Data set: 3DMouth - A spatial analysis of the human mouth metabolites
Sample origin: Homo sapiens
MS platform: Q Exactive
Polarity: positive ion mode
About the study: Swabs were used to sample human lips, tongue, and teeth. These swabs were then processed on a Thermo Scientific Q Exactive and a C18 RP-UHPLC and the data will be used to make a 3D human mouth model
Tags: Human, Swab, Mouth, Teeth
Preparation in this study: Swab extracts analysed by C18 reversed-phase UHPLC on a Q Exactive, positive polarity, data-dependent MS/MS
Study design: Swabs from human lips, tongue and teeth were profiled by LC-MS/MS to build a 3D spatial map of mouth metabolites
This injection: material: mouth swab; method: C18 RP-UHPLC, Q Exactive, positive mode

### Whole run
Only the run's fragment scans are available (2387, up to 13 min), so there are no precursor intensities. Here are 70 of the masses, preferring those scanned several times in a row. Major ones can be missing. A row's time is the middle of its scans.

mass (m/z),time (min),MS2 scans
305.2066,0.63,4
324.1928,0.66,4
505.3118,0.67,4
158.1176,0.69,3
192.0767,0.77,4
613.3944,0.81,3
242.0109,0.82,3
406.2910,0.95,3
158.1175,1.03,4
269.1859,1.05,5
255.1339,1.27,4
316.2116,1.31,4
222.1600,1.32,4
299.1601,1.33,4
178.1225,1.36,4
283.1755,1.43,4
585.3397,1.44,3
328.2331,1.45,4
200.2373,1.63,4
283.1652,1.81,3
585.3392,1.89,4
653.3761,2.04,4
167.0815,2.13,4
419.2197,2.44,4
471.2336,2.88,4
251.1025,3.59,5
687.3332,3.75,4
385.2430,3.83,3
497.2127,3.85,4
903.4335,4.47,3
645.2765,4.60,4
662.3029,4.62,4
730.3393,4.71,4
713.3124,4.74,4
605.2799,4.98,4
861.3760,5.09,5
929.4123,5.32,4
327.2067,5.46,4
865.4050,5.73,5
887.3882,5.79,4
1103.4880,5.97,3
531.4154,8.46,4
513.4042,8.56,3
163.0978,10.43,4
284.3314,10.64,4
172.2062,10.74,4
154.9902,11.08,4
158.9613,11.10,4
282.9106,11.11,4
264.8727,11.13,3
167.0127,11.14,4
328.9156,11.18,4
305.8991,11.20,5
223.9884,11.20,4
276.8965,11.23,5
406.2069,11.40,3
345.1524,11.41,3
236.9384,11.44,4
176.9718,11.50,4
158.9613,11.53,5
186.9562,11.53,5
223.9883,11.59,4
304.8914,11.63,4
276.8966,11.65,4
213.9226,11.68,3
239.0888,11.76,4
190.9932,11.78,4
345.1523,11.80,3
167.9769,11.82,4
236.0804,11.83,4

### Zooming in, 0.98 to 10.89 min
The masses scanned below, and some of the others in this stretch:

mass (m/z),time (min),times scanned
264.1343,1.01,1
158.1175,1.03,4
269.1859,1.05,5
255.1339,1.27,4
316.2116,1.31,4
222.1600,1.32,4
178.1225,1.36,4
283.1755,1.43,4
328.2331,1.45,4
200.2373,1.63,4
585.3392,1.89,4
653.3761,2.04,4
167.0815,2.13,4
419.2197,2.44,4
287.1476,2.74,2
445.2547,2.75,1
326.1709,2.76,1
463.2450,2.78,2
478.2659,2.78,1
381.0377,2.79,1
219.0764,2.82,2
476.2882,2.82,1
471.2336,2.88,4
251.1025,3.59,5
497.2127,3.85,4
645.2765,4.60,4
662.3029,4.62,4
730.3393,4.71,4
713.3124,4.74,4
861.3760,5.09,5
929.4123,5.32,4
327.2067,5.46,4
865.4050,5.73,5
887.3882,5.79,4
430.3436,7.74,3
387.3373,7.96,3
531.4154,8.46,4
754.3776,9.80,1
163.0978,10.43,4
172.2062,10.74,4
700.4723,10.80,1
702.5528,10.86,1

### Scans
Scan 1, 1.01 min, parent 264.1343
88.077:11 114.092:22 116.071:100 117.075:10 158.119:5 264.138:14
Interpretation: Ion formula probably C13H18N3O3+. Class: Carboxylic acids and derivatives.
Peak assignments:
  88.077 = C4H10NO+ (loss of C9H8N2O2)
  114.092 = C6H12NO+ (loss of C7H6N2O2)
  116.071 = C5H10NO2+ (loss of C8H8N2O)
  264.138 = C13H18N3O3+ precursor

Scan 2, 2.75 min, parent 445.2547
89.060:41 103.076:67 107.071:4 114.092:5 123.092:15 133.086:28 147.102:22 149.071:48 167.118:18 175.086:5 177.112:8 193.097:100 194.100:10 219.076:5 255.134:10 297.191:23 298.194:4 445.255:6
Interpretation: Low-mass fragments fit 89.060 C4H9O2+. Candidate ion formulas, none certain: C21H37N2O8+ 0.21. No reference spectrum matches.

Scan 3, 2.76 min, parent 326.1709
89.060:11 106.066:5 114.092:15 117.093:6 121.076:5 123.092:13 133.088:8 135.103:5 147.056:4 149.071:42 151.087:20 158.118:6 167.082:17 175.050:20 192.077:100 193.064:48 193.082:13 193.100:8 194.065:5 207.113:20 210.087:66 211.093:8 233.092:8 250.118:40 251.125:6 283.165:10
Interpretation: Ion formula probably C15H24N3O5+.
Peak assignments:
  89.060 = C4H9O2+
  106.066 = C7H8N+
  114.092 = C6H12NO+
  117.093 = C6H13O2+
  121.076 = C7H9N2+
  123.092 = C7H11N2+
  133.088 = C6H13O3+ (loss of C9H11N3O2)
  135.103 = C6H15O3+ (loss of C9H9N3O2)
  147.056 = C8H7N2O+ (loss of C7H17NO4)
  149.071 = C8H9N2O+ (loss of C7H15NO4)
  151.087 = C8H11N2O+ (loss of C7H13NO4)
  158.118 = C8H16NO2+ (loss of C7H8N2O3)
  167.082 = C8H11N2O2+ (loss of C7H13NO3)
  175.050 = C9H7N2O2+
  192.077 = C9H10N3O2+ (loss of C6H14O3)
  193.100 = C10H13N2O2+ (loss of C5H11NO3)
  207.113 = C11H15N2O2+ (loss of C4H9NO3)
  210.087 = C9H12N3O3+ (loss of C6H12O2)
  233.092 = C12H13N2O3+
  250.118 = C12H16N3O3+ (loss of C3H8O2)
  283.165 = C14H23N2O4+ (loss of HNCO)

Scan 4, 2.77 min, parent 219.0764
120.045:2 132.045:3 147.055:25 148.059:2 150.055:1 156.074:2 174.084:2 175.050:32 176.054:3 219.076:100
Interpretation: Likely formula C11H10N2O3 ([M+H]+, ion C11H11N2O3+).
Peak assignments:
  120.045 = C7H6NO+ (loss of C4H5NO2)
  132.045 = C8H6NO+ (loss of C3H5NO2)
  147.055 = C8H7N2O+ (loss of C3H4O2)
  150.055 = C8H8NO2+ (loss of C3H3NO)
  175.050 = C9H7N2O2+ (loss of C2H4O)
  219.076 = C11H11N2O3+ precursor

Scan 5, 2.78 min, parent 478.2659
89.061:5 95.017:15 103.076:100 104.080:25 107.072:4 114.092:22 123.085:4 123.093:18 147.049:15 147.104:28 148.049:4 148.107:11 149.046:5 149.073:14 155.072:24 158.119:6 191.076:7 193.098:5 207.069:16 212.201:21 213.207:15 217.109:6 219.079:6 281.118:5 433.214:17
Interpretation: Ion formula probably C20H41NNaO10+. Another ion of the same compound would help confirm this.
Peak assignments:
  89.061 = C4H9O2+
  103.076 = C5H11O2+
  107.072 = C4H11O3+
  114.092 = C6H12NO+
  147.104 = C7H15O3+
  149.046 = C5H9O5+
  158.119 = C8H16NO2+
  212.201 = C13H26NO+
  217.109 = C10H17O5+

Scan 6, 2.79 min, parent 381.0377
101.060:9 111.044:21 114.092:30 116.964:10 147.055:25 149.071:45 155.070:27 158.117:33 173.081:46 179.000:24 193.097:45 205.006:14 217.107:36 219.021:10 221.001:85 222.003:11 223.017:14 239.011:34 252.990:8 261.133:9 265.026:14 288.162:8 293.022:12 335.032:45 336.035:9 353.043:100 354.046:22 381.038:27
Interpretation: Neutral losses: CO to 353.043, CH2O2 to 335.032, C6H8O6 to 205.006. Formula: undetermined. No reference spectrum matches.

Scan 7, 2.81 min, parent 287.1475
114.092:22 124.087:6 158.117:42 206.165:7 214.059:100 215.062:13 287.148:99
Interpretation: Ion formula probably C13H20N4NaO2+. Another ion of the same compound would help confirm this.
Peak assignments:
  114.092 = C6H12NO+ (loss of C7H8N3NaO)
  124.087 = C6H10N3+ (loss of C7H10NNaO2)
  158.117 = C8H16NO2+ (loss of C5H4N3Na)
  206.165 = C12H20N3+ (loss of CNNaO2)
  214.059 = C9H9N3NaO2+ (loss of C4H11N)
  287.148 = C13H20N4NaO2+ precursor

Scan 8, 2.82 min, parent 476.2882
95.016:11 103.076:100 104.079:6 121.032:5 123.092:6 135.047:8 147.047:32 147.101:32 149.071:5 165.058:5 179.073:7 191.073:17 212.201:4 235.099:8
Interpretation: Ion formula probably C20H46NO9S+.
Peak assignments:
  95.016 = C2H7O2S+
  103.076 = C5H11O2+
  121.032 = C4H9O2S+
  135.047 = C5H11O2S+
  147.047 = C6H11O2S+
  147.101 = C7H15O3+
  165.058 = C6H13O3S+
  179.073 = C7H15O3S+
  191.073 = C8H15O3S+
  212.201 = C13H26NO+

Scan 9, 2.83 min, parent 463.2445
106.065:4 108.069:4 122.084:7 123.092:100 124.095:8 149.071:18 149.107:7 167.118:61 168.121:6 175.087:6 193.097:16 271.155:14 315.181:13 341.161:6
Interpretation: Likely formula C25H30N6O3 ([M+H]+, ion C25H31N6O3+).
Peak assignments:
  106.065 = C7H8N+
  123.092 = C7H11N2+
  149.071 = C8H9N2O+
  149.107 = C9H13N2+
  167.118 = C9H15N2O+
  175.087 = C10H11N2O+
  193.097 = C10H13N2O2+
  315.181 = C17H23N4O2+ (loss of C8H8N2O)
  341.161 = C18H21N4O3+ (loss of C7H10N2)

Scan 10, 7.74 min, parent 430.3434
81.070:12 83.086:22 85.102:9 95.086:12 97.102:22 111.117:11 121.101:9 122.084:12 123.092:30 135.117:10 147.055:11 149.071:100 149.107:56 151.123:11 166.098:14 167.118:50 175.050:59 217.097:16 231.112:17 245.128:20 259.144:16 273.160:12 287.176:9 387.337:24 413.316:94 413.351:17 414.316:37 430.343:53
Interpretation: Ion formula probably C26H44N3O2+.
Peak assignments:
  81.070 = C6H9+
  83.086 = C6H11+
  85.102 = C6H13+
  95.086 = C7H11+
  97.102 = C7H13+
  111.117 = C8H15+
  121.101 = C9H13+
  123.092 = C7H11N2+
  135.117 = C10H15+
  147.055 = C8H7N2O+
  149.071 = C8H9N2O+
  149.107 = C9H13N2+
  151.123 = C9H15N2+
  166.098 = C8H12N3O+
  167.118 = C9H15N2O+
  175.050 = C9H7N2O2+
  217.097 = C12H13N2O2+
  231.112 = C13H15N2O2+ (loss of C13H29N)
  245.128 = C14H17N2O2+ (loss of C12H27N)
  259.144 = C15H19N2O2+ (loss of C11H25N)
  273.160 = C16H21N2O2+ (loss of C10H23N)
  287.176 = C17H23N2O2+ (loss of C9H21N)
  387.337 = C25H43N2O+ (loss of HNCO)
  413.316 = C26H41N2O2+ (loss of NH3)
  414.316 = C25H40N3O2+ (loss of CH4)
  430.343 = C26H44N3O2+ precursor

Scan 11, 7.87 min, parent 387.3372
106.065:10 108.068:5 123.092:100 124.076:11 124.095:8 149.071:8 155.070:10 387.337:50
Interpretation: Likely formula C25H42N2O ([M+H]+, ion C25H43N2O+). Class: Benzene and substituted derivatives.
Peak assignments:
  106.065 = C7H8N+
  123.092 = C7H11N2+
  124.076 = C7H10NO+
  149.071 = C8H9N2O+
  387.337 = C25H43N2O+ precursor

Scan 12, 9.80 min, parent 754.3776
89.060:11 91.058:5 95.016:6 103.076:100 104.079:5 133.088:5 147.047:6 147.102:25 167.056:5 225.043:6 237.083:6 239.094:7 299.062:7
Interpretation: Low-mass fragments fit 89.060 C4H9O2+. Formula: undetermined. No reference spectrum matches.

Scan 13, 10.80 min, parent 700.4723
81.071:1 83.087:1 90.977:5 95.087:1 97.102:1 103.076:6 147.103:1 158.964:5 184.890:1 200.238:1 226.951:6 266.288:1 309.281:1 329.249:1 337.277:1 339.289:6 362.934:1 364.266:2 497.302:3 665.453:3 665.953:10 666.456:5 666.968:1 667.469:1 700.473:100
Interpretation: Low-mass fragments fit 97.102 C7H13+, 95.087 C7H11+, 83.087 C6H11+, 81.071 C6H9+. Formula: undetermined. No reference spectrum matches.

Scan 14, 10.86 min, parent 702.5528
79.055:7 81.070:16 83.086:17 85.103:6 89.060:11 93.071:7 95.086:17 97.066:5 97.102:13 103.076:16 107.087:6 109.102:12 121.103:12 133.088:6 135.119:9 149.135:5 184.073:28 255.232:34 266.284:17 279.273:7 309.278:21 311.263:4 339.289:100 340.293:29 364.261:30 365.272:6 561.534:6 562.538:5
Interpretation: Candidate ion formulas, none certain: C39H76NO9+ 0.60. The first would be C39H75NO9 as [M+H]+. If C39H76NO9+: fragments: 365.272 C22H37O4+, 339.289 C21H39O3+, 309.278 C20H37O2+, 266.284 C18H36N+, 255.232 C16H31O2+, 149.135 C11H17+, 135.119 C10H15+, 121.103 C9H13+, 109.102 C8H13+, 107.087 C8H11+, 103.076 C5H11O2+, 97.102 C7H13+, 97.066 C6H9O+, 95.086 C7H11+, 93.071 C7H9+, 85.103 C6H13+, 83.086 C6H11+, 81.070 C6H9+, 79.055 C6H7+. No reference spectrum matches.

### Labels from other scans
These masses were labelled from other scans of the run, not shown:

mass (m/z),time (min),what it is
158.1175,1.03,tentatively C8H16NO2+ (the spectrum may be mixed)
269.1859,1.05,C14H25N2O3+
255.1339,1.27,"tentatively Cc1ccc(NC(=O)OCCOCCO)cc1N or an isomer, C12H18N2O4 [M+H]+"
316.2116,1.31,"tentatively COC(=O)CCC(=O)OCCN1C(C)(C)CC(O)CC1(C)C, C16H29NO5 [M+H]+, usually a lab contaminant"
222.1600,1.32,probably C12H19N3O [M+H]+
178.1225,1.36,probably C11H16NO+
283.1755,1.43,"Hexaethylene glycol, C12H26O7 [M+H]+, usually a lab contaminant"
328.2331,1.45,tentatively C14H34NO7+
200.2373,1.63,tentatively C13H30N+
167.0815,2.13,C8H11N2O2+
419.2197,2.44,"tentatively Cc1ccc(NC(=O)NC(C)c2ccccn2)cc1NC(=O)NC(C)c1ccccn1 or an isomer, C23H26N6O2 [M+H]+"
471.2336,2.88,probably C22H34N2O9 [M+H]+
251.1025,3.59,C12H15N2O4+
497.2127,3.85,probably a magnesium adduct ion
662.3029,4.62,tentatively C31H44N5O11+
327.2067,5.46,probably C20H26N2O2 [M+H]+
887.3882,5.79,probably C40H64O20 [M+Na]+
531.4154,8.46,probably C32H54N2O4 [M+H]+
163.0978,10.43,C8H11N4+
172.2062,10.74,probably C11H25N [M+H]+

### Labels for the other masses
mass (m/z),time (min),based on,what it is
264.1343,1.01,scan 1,tentatively C13H18N3O3+
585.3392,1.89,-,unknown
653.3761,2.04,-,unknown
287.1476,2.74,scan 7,tentatively C13H20N4NaO2+
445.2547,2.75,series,"likely an ethoxylated polymer, in a series 44.026 Da apart in neutral mass"
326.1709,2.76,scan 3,tentatively C15H24N3O5+
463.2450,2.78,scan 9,probably C25H30N6O3 [M+H]+
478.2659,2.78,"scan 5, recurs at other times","tentatively C20H41NNaO10+ (perhaps background, or a peak's tail)"
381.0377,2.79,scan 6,unknown
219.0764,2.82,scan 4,probably C11H10N2O3 [M+H]+
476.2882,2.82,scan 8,"tentatively C20H46NO9S+, in a PEG-type series, so probably a contaminant"
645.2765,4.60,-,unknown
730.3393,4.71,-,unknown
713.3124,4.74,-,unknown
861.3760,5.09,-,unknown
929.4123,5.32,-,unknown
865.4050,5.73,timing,probably [M+H]+ of the molecule that gives 887.3882 (C40H64O20)
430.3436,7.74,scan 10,tentatively C26H44N3O2+
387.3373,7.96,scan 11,probably C25H42N2O [M+H]+
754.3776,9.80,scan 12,unknown
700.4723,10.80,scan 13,unknown
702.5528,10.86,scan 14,unknown

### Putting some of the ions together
- At 5.79 min, 2 masses probably come from one molecule, C40H64O20: 887.3882 [M+Na]+ and 865.4050 [M+H]+.